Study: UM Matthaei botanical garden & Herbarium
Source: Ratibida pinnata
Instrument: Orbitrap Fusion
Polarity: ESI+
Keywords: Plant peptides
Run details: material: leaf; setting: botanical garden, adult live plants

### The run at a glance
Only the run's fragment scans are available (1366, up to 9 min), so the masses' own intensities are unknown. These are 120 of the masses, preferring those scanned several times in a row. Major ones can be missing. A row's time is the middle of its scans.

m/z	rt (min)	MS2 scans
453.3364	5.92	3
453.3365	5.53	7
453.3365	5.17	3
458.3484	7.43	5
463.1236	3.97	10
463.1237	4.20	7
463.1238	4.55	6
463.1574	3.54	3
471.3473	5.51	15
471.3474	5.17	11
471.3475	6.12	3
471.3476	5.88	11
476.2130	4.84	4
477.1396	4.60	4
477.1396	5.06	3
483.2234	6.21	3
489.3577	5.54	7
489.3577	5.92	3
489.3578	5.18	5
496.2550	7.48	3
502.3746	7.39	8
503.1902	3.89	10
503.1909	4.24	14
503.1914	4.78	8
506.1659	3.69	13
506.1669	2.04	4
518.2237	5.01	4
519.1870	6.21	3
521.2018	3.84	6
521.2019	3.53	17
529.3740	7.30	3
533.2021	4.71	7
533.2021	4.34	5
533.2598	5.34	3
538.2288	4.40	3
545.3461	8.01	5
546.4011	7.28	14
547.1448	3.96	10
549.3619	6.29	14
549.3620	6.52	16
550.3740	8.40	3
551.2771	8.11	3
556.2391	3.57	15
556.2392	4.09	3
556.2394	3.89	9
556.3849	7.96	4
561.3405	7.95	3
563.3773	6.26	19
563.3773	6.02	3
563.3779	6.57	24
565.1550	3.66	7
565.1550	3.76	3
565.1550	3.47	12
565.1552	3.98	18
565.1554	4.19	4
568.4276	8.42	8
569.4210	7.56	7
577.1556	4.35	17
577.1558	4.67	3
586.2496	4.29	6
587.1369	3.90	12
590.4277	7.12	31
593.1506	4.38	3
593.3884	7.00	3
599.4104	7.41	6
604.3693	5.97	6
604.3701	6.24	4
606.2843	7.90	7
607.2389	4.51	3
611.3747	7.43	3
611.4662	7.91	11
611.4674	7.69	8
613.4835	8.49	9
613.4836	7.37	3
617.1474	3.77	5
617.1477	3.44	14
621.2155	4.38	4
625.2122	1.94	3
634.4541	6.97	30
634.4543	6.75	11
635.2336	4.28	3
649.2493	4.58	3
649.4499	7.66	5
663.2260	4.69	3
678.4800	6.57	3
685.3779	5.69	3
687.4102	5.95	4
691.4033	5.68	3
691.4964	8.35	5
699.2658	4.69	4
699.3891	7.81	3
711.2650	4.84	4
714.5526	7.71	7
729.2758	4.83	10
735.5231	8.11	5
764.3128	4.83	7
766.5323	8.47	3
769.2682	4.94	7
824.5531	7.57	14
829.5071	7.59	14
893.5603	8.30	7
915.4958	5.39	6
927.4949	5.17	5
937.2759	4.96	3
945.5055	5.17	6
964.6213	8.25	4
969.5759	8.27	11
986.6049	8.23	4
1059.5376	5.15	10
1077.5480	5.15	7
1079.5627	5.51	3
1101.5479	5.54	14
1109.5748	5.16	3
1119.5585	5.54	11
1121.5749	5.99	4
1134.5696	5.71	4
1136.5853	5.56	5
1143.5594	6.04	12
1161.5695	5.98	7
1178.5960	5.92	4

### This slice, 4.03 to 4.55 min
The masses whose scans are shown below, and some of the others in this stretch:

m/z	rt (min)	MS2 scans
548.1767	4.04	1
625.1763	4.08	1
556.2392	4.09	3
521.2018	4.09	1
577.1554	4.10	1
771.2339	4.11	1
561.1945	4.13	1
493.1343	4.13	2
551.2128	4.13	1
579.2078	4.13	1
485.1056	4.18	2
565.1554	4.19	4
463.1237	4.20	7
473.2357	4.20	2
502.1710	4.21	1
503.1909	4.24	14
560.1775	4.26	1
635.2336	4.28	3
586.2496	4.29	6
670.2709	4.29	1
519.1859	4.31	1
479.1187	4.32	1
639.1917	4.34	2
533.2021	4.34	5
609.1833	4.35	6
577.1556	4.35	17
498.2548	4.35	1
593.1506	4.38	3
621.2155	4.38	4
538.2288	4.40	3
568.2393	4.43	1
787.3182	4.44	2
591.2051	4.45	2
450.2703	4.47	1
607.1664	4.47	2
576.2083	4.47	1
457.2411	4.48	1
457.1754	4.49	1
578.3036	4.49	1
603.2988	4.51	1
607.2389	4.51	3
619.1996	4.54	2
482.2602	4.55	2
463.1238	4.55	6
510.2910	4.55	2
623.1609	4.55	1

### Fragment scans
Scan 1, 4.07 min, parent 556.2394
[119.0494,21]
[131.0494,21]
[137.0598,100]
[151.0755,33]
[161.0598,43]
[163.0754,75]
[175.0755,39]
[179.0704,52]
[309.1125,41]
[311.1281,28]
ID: Tentatively COc1cc(C(OC2OC(CO)C(O)C(O)C2O)C(CO)Oc2ccc(C=CCO)cc2OC)ccc1O or a related isomer (C26H34O12, [M+NH4]+).
Peaks: m/z 119.0494 C8H7O+; m/z 131.0494 C9H7O+; m/z 137.0598 C8H9O2+; m/z 151.0755 C9H11O2+; m/z 161.0598 C10H9O2+; m/z 163.0754 C10H11O2+; m/z 175.0755 C11H11O2+; m/z 179.0704 C10H11O3+

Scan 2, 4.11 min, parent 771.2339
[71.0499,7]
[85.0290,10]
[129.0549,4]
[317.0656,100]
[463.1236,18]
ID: Tentatively COc1cc(-c2oc3cc(OC4OC(COC5OC(C)C(O)C(O)C5O)C(O)C(O)C4O)cc(O)c3c(=O)c2OC2OC(C)C(O)C(O)C2O)ccc1O or a related isomer (C34H42O20, [M+H]+).
Peaks: m/z 71.0499 C4H7O+; m/z 85.0290 C4H5O2+; m/z 129.0549 C6H9O3+; m/z 317.0656 C16H13O7+; m/z 463.1236 C22H23O11+

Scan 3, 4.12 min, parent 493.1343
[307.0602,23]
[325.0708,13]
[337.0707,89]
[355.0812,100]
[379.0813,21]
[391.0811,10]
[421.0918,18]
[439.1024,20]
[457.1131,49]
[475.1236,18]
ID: The ion is C23H25O12+.
Peaks: m/z 325.0708 C18H13O6+; m/z 355.0812 C19H15O7+; m/z 379.0813 C21H15O7+; m/z 391.0811 C22H15O7+; m/z 421.0918 C23H17O8+; m/z 439.1024 C23H19O9+ (3 H2O lost); m/z 457.1131 C23H21O10+ (2 H2O lost); m/z 475.1236 C23H23O11+ (H2O lost)

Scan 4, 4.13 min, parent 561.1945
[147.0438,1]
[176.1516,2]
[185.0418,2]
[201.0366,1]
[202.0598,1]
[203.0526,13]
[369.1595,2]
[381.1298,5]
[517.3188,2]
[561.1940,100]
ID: Elutes with scan 1, and the two masses fit one molecule, C26H34O12, as [M+NH4]+ there and [M+Na]+ here. The ion is then C26H34NaO12+.
Structure candidates for C26H34O12 [M+Na]+, most likely first: 0.13 COc1ccc(C(OC2OC(CO)C(O)C(O)C2O)C(CO)Oc2ccc(C=CCO)cc2OC)cc1O; 0.87 none of these
Peaks: m/z 147.0438 C9H7O2+; m/z 185.0418 C6H10NaO5+; m/z 201.0366 C6H10NaO6+; m/z 202.0598 C10H11NaO3+•; m/z 203.0526 C6H12NaO6+; m/z 561.1940 precursor

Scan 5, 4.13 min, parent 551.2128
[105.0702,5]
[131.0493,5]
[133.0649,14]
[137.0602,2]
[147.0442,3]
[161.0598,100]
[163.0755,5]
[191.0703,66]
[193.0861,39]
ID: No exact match. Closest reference: a known compound, COc1ccc(C(OC2OC(CO)C(O)C(O)C2O)C(CO)Oc2ccc(C=CCO)cc2OC)cc1O ([M+H-H2O]+ 521.2017), shifted by +30.0106 (+CH2O). That gives C27H35O12+. Treat the relationship as a lead only.
Peaks: m/z 105.0702 C8H9+; m/z 131.0493 C9H7O+; m/z 133.0649 C9H9O+; m/z 137.0602 C8H9O2+; m/z 147.0442 C9H7O2+; m/z 161.0598 C10H9O2+; m/z 163.0755 C10H11O2+; m/z 191.0703 C11H11O3+; m/z 193.0861 C11H13O3+

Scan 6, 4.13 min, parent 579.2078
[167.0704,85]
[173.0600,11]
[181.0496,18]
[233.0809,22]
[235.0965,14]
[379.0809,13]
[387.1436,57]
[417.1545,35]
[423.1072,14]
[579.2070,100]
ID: The ion is C28H35O13+. Class: Lignan glycosides.
Structure candidates for C28H36O14 [M+H-H2O]+, most likely first: 0.15 COc1cc(C2OCC3(OC4OC(CO)C(O)C(O)C4O)C(c4cc(OC)c(O)c(OC)c4)OCC23)cc(OC)c1O; 0.85 none of these
Peaks: m/z 167.0704 C9H11O3+; m/z 173.0600 C11H9O2+; m/z 181.0496 C9H9O4+; m/z 233.0809 C13H13O4+; m/z 235.0965 C13H15O4+; m/z 387.1436 C21H23O7+; m/z 417.1545 C22H25O8+; m/z 579.2070 precursor

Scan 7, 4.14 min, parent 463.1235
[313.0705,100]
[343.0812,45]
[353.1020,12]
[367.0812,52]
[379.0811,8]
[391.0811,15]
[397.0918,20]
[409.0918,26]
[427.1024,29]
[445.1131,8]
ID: The ion is C22H23O11+.
Peaks: m/z 313.0705 C17H13O6+; m/z 343.0812 C18H15O7+; m/z 353.1020 C20H17O6+; m/z 367.0812 C20H15O7+; m/z 379.0811 C21H15O7+; m/z 391.0811 C22H15O7+; m/z 397.0918 C21H17O8+; m/z 409.0918 C22H17O8+ (3 H2O lost); m/z 427.1024 C22H19O9+ (2 H2O lost); m/z 445.1131 C22H21O10+ (H2O lost)

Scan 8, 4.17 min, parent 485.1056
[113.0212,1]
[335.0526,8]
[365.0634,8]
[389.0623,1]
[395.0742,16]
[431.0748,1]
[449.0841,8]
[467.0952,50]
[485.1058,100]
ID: Likely Isoscoparin, COc1cc(-c2cc(=O)c3c(O)c(C4OC(CO)C(O)C(O)C4O)c(O)cc3o2)ccc1O or a close isomer (C22H22O11, [M+Na]+).
Structure candidates for C22H22O11 [M+Na]+, most likely first: 0.09 Isoscoparin, COc1cc(-c2cc(=O)c3c(O)c(C4OC(CO)C(O)C(O)C4O)c(O)cc3o2)ccc1O; 0.04 Swertiajaponin, COc1cc2oc(-c3ccc(O)c(O)c3)cc(=O)c2c(O)c1C1OC(CO)C(O)C(O)C1O; 0.87 none of these
Peaks: m/z 335.0526 C17H12NaO6+; m/z 365.0634 C18H14NaO7+; m/z 395.0742 C19H16NaO8+ (C3H6O3 lost); m/z 467.0952 C22H20NaO10+ (H2O lost); m/z 485.1058 precursor

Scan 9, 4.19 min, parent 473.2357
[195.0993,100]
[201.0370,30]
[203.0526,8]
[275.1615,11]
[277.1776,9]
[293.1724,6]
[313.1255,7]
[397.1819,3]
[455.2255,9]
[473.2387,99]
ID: C21H38NaO10+; most likely C21H38O10 as [M+Na]+. No structure assigned.
Peaks: m/z 195.0993 C9H16NaO3+; m/z 201.0370 C6H10NaO6+; m/z 203.0526 C6H12NaO6+; m/z 275.1615 C15H24NaO3+; m/z 277.1776 C15H26NaO3+; m/z 293.1724 C15H26NaO4+; m/z 313.1255 C13H22NaO7+; m/z 455.2255 C21H36NaO9+ (H2O lost); m/z 473.2387 precursor

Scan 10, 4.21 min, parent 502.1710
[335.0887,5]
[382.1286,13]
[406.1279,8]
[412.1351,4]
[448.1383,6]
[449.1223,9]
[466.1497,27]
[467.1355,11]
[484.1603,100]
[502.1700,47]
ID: C25H28NO10+; most likely C25H27NO10 as [M+H]+. No structure assigned.
Peaks: m/z 382.1286 C21H20NO6+; m/z 406.1279 C23H20NO6+; m/z 448.1383 C25H22NO7+ (3 H2O lost); m/z 449.1223 C25H21O8+ (2 H2O + NH3 lost); m/z 466.1497 C25H24NO8+ (2 H2O lost); m/z 467.1355 C25H23O9+ (H2O + NH3 lost); m/z 484.1603 C25H26NO9+ (H2O lost); m/z 502.1700 precursor

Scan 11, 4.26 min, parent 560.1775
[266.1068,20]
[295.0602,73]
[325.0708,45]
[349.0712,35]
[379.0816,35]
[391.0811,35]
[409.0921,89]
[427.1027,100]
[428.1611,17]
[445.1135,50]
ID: Tentative composition C27H30NO12+.
Peaks: m/z 295.0602 C17H11O5+; m/z 325.0708 C18H13O6+; m/z 349.0712 C20H13O6+; m/z 379.0816 C21H15O7+; m/z 409.0921 C22H17O8+; m/z 427.1027 C22H19O9+; m/z 445.1135 C22H21O10+

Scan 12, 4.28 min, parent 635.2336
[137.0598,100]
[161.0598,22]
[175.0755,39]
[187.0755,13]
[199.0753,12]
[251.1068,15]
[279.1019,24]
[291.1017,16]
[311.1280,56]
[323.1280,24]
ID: The ion is C31H39O14+.
Peaks: m/z 137.0598 C8H9O2+; m/z 161.0598 C10H9O2+; m/z 175.0755 C11H11O2+; m/z 187.0755 C12H11O2+; m/z 199.0753 C13H11O2+; m/z 251.1068 C17H15O2+; m/z 279.1019 C18H15O3+; m/z 291.1017 C19H15O3+; m/z 311.1280 C19H19O4+; m/z 323.1280 C20H19O4+

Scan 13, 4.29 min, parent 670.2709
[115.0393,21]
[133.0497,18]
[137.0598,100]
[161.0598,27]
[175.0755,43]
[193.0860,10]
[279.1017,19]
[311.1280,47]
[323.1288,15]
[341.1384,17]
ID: Tentatively COc1cc(C2Oc3c(OC)cc(C=CCO)cc3C2CO)ccc1OC1OC(CO)C(O)C(O)C1OC1OCC(O)(CO)C1O or a related isomer (C31H40O15, [M+NH4]+).
Structure candidates for C31H40O15 [M+NH4]+, most likely first: 0.34 COc1cc(C2Oc3c(OC)cc(C=CCO)cc3C2CO)ccc1OC1OC(CO)C(O)C(O)C1OC1OCC(O)(CO)C1O; 0.05 COc1cc(C2OCC3C(c4ccc(OC5OCC(O)(CO)C5O)c(OC)c4)OCC23)ccc1OC1OC(CO)C(O)C(O)C1O; 0.61 none of these
Peaks: m/z 115.0393 C5H7O3+; m/z 133.0497 C5H9O4+; m/z 137.0598 C8H9O2+; m/z 161.0598 C10H9O2+; m/z 175.0755 C11H11O2+; m/z 193.0860 C11H13O3+; m/z 279.1017 C18H15O3+; m/z 311.1280 C19H19O4+; m/z 323.1288 C20H19O4+; m/z 341.1384 C20H21O5+

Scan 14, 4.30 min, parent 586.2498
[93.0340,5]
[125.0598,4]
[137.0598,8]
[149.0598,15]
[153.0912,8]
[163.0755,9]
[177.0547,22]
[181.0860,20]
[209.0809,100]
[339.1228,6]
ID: Tentatively Citrusin B, COc1cc(C(O)C(CO)Oc2c(OC)cc(C=CCO)cc2OC)ccc1OC1OC(CO)C(O)C(O)C1O or a related isomer (C27H36O13, [M+NH4]+).
Structure candidates for C27H36O13 [M+NH4]+, most likely first: 0.30 Citrusin B, COc1cc(C(O)C(CO)Oc2c(OC)cc(C=CCO)cc2OC)ccc1OC1OC(CO)C(O)C(O)C1O; 0.11 Guaiacylglycerol beta-sinapyl ether 7-O-glucoside, COc1cc(C(OC2OC(CO)C(O)C(O)C2O)C(CO)Oc2c(OC)cc(C=CCO)cc2OC)ccc1O; 0.03 COc1cc(C(O)C(CO)Oc2c(OC)cc(C=CCOC3OC(CO)C(O)C(O)C3O)cc2OC)ccc1O; 0.56 none of these
Peaks: m/z 93.0340 C6H5O+; m/z 137.0598 C8H9O2+; m/z 149.0598 C9H9O2+; m/z 153.0912 C9H13O2+; m/z 163.0755 C10H11O2+; m/z 177.0547 C10H9O3+; m/z 181.0860 C10H13O3+; m/z 209.0809 C11H13O4+

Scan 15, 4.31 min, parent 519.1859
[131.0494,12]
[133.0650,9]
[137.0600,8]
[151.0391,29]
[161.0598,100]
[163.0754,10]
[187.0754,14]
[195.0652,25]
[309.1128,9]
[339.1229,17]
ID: The ion is C26H31O11+.
Peaks: m/z 131.0494 C9H7O+; m/z 133.0650 C9H9O+; m/z 137.0600 C8H9O2+; m/z 151.0391 C8H7O3+; m/z 161.0598 C10H9O2+; m/z 163.0754 C10H11O2+; m/z 187.0754 C12H11O2+; m/z 195.0652 C10H11O4+; m/z 309.1128 C19H17O4+; m/z 339.1229 C20H19O5+

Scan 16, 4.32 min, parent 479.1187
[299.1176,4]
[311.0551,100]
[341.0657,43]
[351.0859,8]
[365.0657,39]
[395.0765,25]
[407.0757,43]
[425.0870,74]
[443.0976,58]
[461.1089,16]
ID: The ion is C22H23O12+.
Peaks: m/z 311.0551 C17H11O6+; m/z 341.0657 C18H13O7+; m/z 351.0859 C20H15O6+; m/z 365.0657 C20H13O7+; m/z 395.0765 C21H15O8+; m/z 407.0757 C22H15O8+; m/z 425.0870 C22H17O9+ (3 H2O lost); m/z 443.0976 C22H19O10+ (2 H2O lost); m/z 461.1089 C22H21O11+ (H2O lost)

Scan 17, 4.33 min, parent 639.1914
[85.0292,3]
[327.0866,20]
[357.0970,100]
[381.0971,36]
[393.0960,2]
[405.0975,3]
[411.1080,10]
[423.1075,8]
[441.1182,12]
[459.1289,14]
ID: C29H35O16+; most likely C29H34O16 as [M+H]+. No structure assigned.
Peaks: m/z 327.0866 C18H15O6+; m/z 357.0970 C19H17O7+; m/z 381.0971 C21H17O7+; m/z 411.1080 C22H19O8+; m/z 441.1182 C23H21O9+; m/z 459.1289 C23H23O10+

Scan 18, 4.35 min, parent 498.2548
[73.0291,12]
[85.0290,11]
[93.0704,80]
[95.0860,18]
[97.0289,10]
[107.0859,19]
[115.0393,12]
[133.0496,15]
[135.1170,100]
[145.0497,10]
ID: C21H40NO12+; most likely C21H36O12 as [M+NH4]+. No structure assigned.
Peaks: m/z 73.0291 C3H5O2+; m/z 85.0290 C4H5O2+; m/z 93.0704 C7H9+; m/z 95.0860 C7H11+; m/z 97.0289 C5H5O2+; m/z 107.0859 C8H11+; m/z 115.0393 C5H7O3+; m/z 133.0496 C5H9O4+; m/z 135.1170 C10H15+; m/z 145.0497 C6H9O4+

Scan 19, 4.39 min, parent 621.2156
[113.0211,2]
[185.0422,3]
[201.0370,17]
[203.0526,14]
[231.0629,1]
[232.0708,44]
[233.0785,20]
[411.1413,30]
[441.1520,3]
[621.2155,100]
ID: C28H38NaO14+; most likely C28H38O14 as [M+Na]+. No structure assigned.
Structure candidates for C28H38O14 [M+Na]+, most likely first: 0.49 COc1cc(C(OC2OC(CO)C(O)C(O)C2O)C(CO)Oc2c(OC)cc(C=CCO)cc2OC)cc(OC)c1O; 0.10 COc1cc(C(O)C(COC2OC(CO)C(O)C(O)C2O)Oc2c(OC)cc(CC=CO)cc2OC)cc(OC)c1O; 0.04 COc1cc(C(O)C(COC2C(O)OC(CO)C(O)C2O)Oc2c(OC)cc(C=CCO)cc2OC)cc(OC)c1O; 0.37 none of these
Peaks: m/z 113.0211 C3H6NaO3+; m/z 185.0422 C6H10NaO5+; m/z 201.0370 C6H10NaO6+; m/z 203.0526 C6H12NaO6+; m/z 232.0708 C11H13NaO4+•; m/z 233.0785 C11H14NaO4+; m/z 411.1413 C21H24NaO7+; m/z 441.1520 C22H26NaO8+; m/z 621.2155 precursor

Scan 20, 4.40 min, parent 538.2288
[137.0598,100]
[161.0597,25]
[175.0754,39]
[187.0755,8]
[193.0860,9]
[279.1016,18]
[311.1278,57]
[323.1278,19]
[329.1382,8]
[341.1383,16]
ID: C26H32O11, seen as [M+NH4]+. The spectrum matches Dehydrodiconiferyl alcohol 4-O-beta-D-glucopyranoside, COc1cc(C2Oc3c(OC)cc(C=CCO)cc3C2CO)ccc1OC1OC(CO)C(O)C(O)C1O (MSI level 2). A positional isomer or stereoisomer could give the same spectrum.
Peaks: m/z 137.0598 C8H9O2+; m/z 161.0597 C10H9O2+; m/z 175.0754 C11H11O2+; m/z 187.0755 C12H11O2+; m/z 193.0860 C11H13O3+; m/z 279.1016 C18H15O3+; m/z 311.1278 C19H19O4+; m/z 329.1382 C19H21O5+; m/z 341.1383 C20H21O5+

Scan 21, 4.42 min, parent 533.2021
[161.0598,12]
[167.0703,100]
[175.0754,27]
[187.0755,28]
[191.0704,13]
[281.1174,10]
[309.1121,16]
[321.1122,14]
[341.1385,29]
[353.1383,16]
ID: Tentatively COc1cc(C2Oc3c(OC)cc(C=CCO)cc3C2COC2OC(CO)C(O)C(O)C2O)cc(OC)c1O or a related isomer (C27H34O12, [M+H-H2O]+).
Peaks: m/z 161.0598 C10H9O2+; m/z 167.0703 C9H11O3+; m/z 175.0754 C11H11O2+; m/z 187.0755 C12H11O2+; m/z 191.0704 C11H11O3+; m/z 281.1174 C18H17O3+; m/z 309.1121 C19H17O4+; m/z 321.1122 C20H17O4+; m/z 341.1385 C20H21O5+; m/z 353.1383 C21H21O5+

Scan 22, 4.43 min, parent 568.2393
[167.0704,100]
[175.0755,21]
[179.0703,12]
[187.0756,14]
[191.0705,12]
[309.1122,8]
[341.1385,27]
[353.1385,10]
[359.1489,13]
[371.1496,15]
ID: Tentatively Scorzonoside, COc1cc(C2Oc3c(OC)cc(C=CCO)cc3C2CO)cc(OC)c1OC1OC(CO)C(O)C(O)C1O or a related isomer (C27H34O12, [M+NH4]+).
Structure candidates for C27H34O12 [M+NH4]+, most likely first: 0.13 Scorzonoside, COc1cc(C2Oc3c(OC)cc(C=CCO)cc3C2CO)cc(OC)c1OC1OC(CO)C(O)C(O)C1O; 0.04 COc1cc(C2Oc3c(OC)cc(C=CCO)cc3C2COC2OC(CO)C(O)C(O)C2O)cc(OC)c1O; 0.83 none of these
Peaks: m/z 167.0704 C9H11O3+; m/z 175.0755 C11H11O2+; m/z 179.0703 C10H11O3+; m/z 187.0756 C12H11O2+; m/z 191.0705 C11H11O3+; m/z 309.1122 C19H17O4+; m/z 341.1385 C20H21O5+; m/z 359.1489 C20H23O6+; m/z 371.1496 C21H23O6+

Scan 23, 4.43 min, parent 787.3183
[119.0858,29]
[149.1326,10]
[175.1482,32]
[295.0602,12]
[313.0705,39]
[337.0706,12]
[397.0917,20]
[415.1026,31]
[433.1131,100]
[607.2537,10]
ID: Small ions: 149.1326 C11H17+, 119.0858 C9H11+.

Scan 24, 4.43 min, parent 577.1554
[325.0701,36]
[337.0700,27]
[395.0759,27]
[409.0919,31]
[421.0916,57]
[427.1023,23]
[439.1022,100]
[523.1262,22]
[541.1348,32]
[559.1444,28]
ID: The ion is C27H29O14+.
Structure candidates for C27H30O15 [M+H-H2O]+, most likely first: 0.20 Vicenin 2, O=c1cc(-c2ccc(O)cc2)oc2c(C3OC(CO)C(O)C(O)C3O)c(O)c(C3OC(CO)C(O)C(O)C3O)c(O)c12; 0.06 O=c1c(-c2ccc(O)cc2)coc2c(C3OC(CO)C(O)C(O)C3O)c(O)c(C3OC(CO)C(O)C(O)C3O)c(O)c12; 0.74 none of these
Peaks: m/z 325.0701 C18H13O6+; m/z 337.0700 C19H13O6+; m/z 395.0759 C21H15O8+; m/z 409.0919 C22H17O8+; m/z 427.1023 C22H19O9+; m/z 439.1022 C23H19O9+; m/z 541.1348 C27H25O12+ (2 H2O lost); m/z 559.1444 C27H27O13+ (H2O lost)

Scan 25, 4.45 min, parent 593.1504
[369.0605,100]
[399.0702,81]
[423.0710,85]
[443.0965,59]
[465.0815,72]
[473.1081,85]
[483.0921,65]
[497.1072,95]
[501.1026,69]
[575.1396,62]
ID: C27H29O15+; most likely C27H28O15 as [M+H]+. No structure assigned.
Peaks: m/z 369.0605 C19H13O8+; m/z 399.0702 C20H15O9+; m/z 443.0965 C22H19O10+; m/z 465.0815 C24H17O10+; m/z 473.1081 C23H21O11+; m/z 483.0921 C24H19O11+; m/z 497.1072 C25H21O11+; m/z 501.1026 C24H21O12+ (C3H8O3 lost); m/z 575.1396 C27H27O14+ (H2O lost)

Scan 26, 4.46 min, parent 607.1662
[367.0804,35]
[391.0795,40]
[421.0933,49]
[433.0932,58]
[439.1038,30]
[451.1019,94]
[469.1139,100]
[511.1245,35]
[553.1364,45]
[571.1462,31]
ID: C28H31O15+; most likely C28H30O15 as [M+H]+. No structure assigned.
Peaks: m/z 367.0804 C20H15O7+; m/z 439.1038 C23H19O9+; m/z 469.1139 C24H21O10+; m/z 511.1245 C26H23O11+; m/z 553.1364 C28H25O12+ (3 H2O lost); m/z 571.1462 C28H27O13+ (2 H2O lost)

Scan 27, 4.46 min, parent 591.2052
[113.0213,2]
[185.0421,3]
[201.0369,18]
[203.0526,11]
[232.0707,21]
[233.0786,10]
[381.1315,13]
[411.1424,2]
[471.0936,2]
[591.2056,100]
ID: C27H36NaO13+; most likely C27H36O13 as [M+Na]+. No structure assigned.
Structure candidates for C27H36O13 [M+Na]+, most likely first: 0.46 Guaiacylglycerol beta-sinapyl ether 7-O-glucoside, COc1cc(C(OC2OC(CO)C(O)C(O)C2O)C(CO)Oc2c(OC)cc(C=CCO)cc2OC)ccc1O; 0.13 COc1cc(C=CCO)ccc1OC(CO)C(OC1OC(CO)C(O)C(O)C1O)c1cc(OC)c(O)c(OC)c1; 0.06 Citrusin B, COc1cc(C(O)C(CO)Oc2c(OC)cc(C=CCO)cc2OC)ccc1OC1OC(CO)C(O)C(O)C1O; 0.35 none of these
Peaks: m/z 113.0213 C3H6NaO3+; m/z 185.0421 C6H10NaO5+; m/z 201.0369 C6H10NaO6+; m/z 203.0526 C6H12NaO6+; m/z 232.0707 C11H13NaO4+•; m/z 233.0786 C11H14NaO4+; m/z 381.1315 C20H22NaO6+; m/z 411.1424 C21H24NaO7+; m/z 591.2056 precursor

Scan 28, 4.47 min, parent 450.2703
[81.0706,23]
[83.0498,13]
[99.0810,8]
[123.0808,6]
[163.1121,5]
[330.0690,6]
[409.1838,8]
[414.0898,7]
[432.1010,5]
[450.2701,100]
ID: C21H40NO9+; most likely C21H36O9 as [M+NH4]+. No structure assigned. A better scan would help confirm this.
Peaks: m/z 81.0706 C6H9+; m/z 83.0498 C5H7O+; m/z 99.0810 C6H11O+; m/z 123.0808 C8H11O+; m/z 163.1121 C11H15O+; m/z 450.2701 precursor

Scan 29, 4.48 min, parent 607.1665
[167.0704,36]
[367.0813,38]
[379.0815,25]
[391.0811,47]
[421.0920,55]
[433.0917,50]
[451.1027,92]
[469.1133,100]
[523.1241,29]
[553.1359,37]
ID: C28H31O15+; most likely C28H30O15 as [M+H]+. No structure assigned.
Peaks: m/z 167.0704 C9H11O3+; m/z 367.0813 C20H15O7+; m/z 379.0815 C21H15O7+; m/z 469.1133 C24H21O10+; m/z 523.1241 C27H23O11+; m/z 553.1359 C28H25O12+ (3 H2O lost)

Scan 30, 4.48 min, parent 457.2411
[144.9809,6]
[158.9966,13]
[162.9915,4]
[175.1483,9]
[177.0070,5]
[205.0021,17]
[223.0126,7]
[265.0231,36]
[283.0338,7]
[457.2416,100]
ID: The ion is C21H38NaO9+. A better scan would help confirm this.

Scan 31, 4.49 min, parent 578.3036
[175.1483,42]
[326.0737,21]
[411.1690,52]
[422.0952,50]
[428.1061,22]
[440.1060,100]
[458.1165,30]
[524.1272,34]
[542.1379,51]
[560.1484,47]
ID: No confident match or formula.

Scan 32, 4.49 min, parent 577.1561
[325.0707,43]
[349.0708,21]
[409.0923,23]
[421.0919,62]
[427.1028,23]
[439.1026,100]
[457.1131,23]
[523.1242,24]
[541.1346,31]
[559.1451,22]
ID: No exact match. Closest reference: 5,7-dihydroxy-3-(4-hydroxyphenyl)-6,8-bis[3,4,5-trihydroxy-6-(hydroxymethyl)oxan-2-yl]chromen-4-one, O=c1c(-c2ccc(O)cc2)coc2c(C3OC(CO)C(O)C(O)C3O)c(O)c(C3OC(CO)C(O)C(O)C3O)c(O)c12 ([M+H]+ 595.1657), shifted by -18.0106 (-H2O). That gives C27H29O14+. Treat the relationship as a lead only.
Peaks: m/z 325.0707 C18H13O6+; m/z 349.0708 C20H13O6+; m/z 409.0923 C22H17O8+; m/z 427.1028 C22H19O9+; m/z 439.1026 C23H19O9+; m/z 457.1131 C23H21O10+; m/z 523.1242 C27H23O11+ (3 H2O lost); m/z 541.1346 C27H25O12+ (2 H2O lost); m/z 559.1451 C27H27O13+ (H2O lost)

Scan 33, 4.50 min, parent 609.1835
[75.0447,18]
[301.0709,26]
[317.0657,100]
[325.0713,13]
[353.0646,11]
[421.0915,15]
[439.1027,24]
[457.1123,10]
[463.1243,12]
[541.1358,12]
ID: C28H33O15+; most likely C28H32O15 as [M+H]+. No structure assigned.
Peaks: m/z 75.0447 C3H7O2+; m/z 301.0709 C16H13O6+; m/z 317.0657 C16H13O7+; m/z 325.0713 C18H13O6+; m/z 353.0646 C19H13O7+; m/z 457.1123 C23H21O10+; m/z 463.1243 C22H23O11+; m/z 541.1358 C27H25O12+

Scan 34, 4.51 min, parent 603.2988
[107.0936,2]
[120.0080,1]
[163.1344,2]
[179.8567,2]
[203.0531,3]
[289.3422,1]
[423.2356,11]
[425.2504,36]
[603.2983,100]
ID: C27H48NaO13+; most likely C27H48O13 as [M+Na]+. No structure assigned.
Structure candidates for C27H48O13 [M+Na]+, most likely first: 0.13 C=CC(C)(CCC=C(C)CCC(OC1OC(CO)C(O)C(O)C1O)C(C)(C)O)OC1OC(CO)C(O)C(O)C1O (in silico); 0.05 C=CC(C)(CCC=C(C)CCC(O)C(C)(C)OC1OC(CO)C(O)C(O)C1O)OC1OC(CO)C(O)C(O)C1O (in silico); 0.82 none of these
Peaks: m/z 203.0531 C6H12NaO6+; m/z 423.2356 C21H36NaO7+; m/z 425.2504 C21H38NaO7+; m/z 603.2983 precursor

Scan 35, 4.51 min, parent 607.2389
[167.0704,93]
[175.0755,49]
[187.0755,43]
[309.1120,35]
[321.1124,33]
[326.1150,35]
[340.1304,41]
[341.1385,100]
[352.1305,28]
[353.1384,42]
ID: Tentatively Woorenoside II, COc1cc(C2Oc3c(OC)cc(C=CCOC4OC(CO)C(O)C(O)C4O)cc3C2COC(C)=O)cc(OC)c1OC or a related isomer (C30H38O13, [M+H]+).
Peaks: m/z 167.0704 C9H11O3+; m/z 175.0755 C11H11O2+; m/z 187.0755 C12H11O2+; m/z 309.1120 C19H17O4+; m/z 321.1124 C20H17O4+; m/z 326.1150 C19H18O5+•; m/z 340.1304 C20H20O5+•; m/z 341.1385 C20H21O5+; m/z 352.1305 C21H20O5+•; m/z 353.1384 C21H21O5+

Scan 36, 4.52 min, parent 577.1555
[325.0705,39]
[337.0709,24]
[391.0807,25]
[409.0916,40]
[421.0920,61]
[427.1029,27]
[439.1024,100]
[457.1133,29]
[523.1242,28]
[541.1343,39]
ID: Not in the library, but it fragments like 5,7-dihydroxy-3-(4-hydroxyphenyl)-6,8-bis[3,4,5-trihydroxy-6-(hydroxymethyl)oxan-2-yl]chromen-4-one (O=c1c(-c2ccc(O)cc2)coc2c(C3OC(CO)C(O)C(O)C3O)c(O)c(C3OC(CO)C(O)C(O)C3O)c(O)c12) offset by -18.0106 = -H2O. That gives C27H29O14+. Treat the relationship as a lead only.
Peaks: m/z 325.0705 C18H13O6+; m/z 337.0709 C19H13O6+; m/z 409.0916 C22H17O8+; m/z 427.1029 C22H19O9+; m/z 439.1024 C23H19O9+; m/z 457.1133 C23H21O10+; m/z 523.1242 C27H23O11+ (3 H2O lost); m/z 541.1343 C27H25O12+ (2 H2O lost)

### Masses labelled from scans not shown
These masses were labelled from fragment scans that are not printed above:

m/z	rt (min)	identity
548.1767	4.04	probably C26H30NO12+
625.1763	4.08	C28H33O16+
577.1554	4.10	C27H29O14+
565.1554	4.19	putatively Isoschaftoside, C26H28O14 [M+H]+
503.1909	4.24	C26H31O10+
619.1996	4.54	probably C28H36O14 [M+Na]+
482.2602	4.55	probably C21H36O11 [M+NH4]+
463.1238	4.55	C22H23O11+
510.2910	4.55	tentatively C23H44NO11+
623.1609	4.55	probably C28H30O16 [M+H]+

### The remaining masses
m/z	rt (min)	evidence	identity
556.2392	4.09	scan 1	tentatively COc1cc(C(OC2OC(CO)C(O)C(O)C2O)C(CO)Oc2ccc(C=CCO)cc2OC)ccc1O or an isomer, C26H34O12 [M+NH4]+
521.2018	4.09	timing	probably [M+H-H2O]+ of the molecule that gives 556.2392 (C26H34O12)
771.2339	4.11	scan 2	tentatively COc1cc(-c2oc3cc(OC4OC(COC5OC(C)C(O)C(O)C5O)C(O)C(O)C4O)cc(O)c3c(=O)c2OC2OC(C)C(O)C(O)C2O)ccc1O or an isomer, C34H42O20 [M+H]+
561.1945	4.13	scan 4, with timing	probably [M+Na]+ of the molecule that gives 556.2392 (C26H34O12)
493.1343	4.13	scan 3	C23H25O12+
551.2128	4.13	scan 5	C27H35O12+
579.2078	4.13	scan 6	C28H35O13+
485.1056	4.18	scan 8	likely Isoscoparin or an isomer, C22H22O11 [M+Na]+
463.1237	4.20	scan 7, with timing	probably [M+H]+ of the molecule that gives 485.1056 (likely Isoscoparin or an isomer)
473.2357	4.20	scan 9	probably C21H38O10 [M+Na]+
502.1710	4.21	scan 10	probably C25H27NO10 [M+H]+
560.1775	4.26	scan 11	tentatively C27H30NO12+
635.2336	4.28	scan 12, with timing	probably [M+H-H2O]+ of the molecule that gives 670.2709 (C31H40O15)
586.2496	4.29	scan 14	tentatively Citrusin B or an isomer, C27H36O13 [M+NH4]+
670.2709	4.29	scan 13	tentatively COc1cc(C2Oc3c(OC)cc(C=CCO)cc3C2CO)ccc1OC1OC(CO)C(O)C(O)C1OC1OCC(O)(CO)C1O or an isomer, C31H40O15 [M+NH4]+
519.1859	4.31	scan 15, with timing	C26H31O11+, though it may just be [M+K]+ of the molecule that gives 498.2548 (C21H36O12)
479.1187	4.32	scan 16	C22H23O12+
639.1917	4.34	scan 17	probably C29H34O16 [M+H]+
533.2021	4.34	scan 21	tentatively COc1cc(C2Oc3c(OC)cc(C=CCO)cc3C2COC2OC(CO)C(O)C(O)C2O)cc(OC)c1O or an isomer, C27H34O12 [M+H-H2O]+
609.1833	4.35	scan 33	probably C28H32O15 [M+H]+
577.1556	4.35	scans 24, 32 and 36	C27H29O14+
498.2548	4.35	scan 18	probably C21H36O12 [M+NH4]+
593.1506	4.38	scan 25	probably C27H28O15 [M+H]+
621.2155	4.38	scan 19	probably C28H38O14 [M+Na]+
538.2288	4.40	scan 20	putatively Dehydrodiconiferyl alcohol 4-O-beta-D-glucopyranoside or an isomer, C26H32O11 [M+NH4]+
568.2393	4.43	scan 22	tentatively Scorzonoside or an isomer, C27H34O12 [M+NH4]+
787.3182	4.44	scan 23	unassigned
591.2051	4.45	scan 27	probably C27H36O13 [M+Na]+
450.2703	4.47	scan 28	probably C21H36O9 [M+NH4]+
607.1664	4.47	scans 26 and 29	probably C28H30O15 [M+H]+
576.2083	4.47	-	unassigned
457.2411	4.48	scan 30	probably C21H38NaO9+
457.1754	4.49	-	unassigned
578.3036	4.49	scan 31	unassigned
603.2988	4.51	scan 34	probably C27H48O13 [M+Na]+
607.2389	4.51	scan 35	tentatively Woorenoside II or an isomer, C30H38O13 [M+H]+

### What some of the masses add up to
- At 4.09 min, 3 masses probably come from one molecule, tentatively COc1cc(C(OC2OC(CO)C(O)C(O)C2O)C(CO)Oc2ccc(C=CCO)cc2OC)ccc1O or an isomer (C26H34O12): 556.2392 [M+NH4]+, 561.1945 [M+Na]+ and 521.2018 [M+H-H2O]+.
- At 4.18 min, 2 masses probably come from one molecule, likely Isoscoparin or an isomer (C22H22O11): 485.1056 [M+Na]+ and 463.1237 [M+H]+.
- At 4.29 min, 2 masses probably come from one molecule, tentatively COc1cc(C2Oc3c(OC)cc(C=CCO)cc3C2CO)ccc1OC1OC(CO)C(O)C(O)C1OC1OCC(O)(CO)C1O or an isomer (C31H40O15): 670.2709 [M+NH4]+ and 635.2336 [M+H-H2O]+.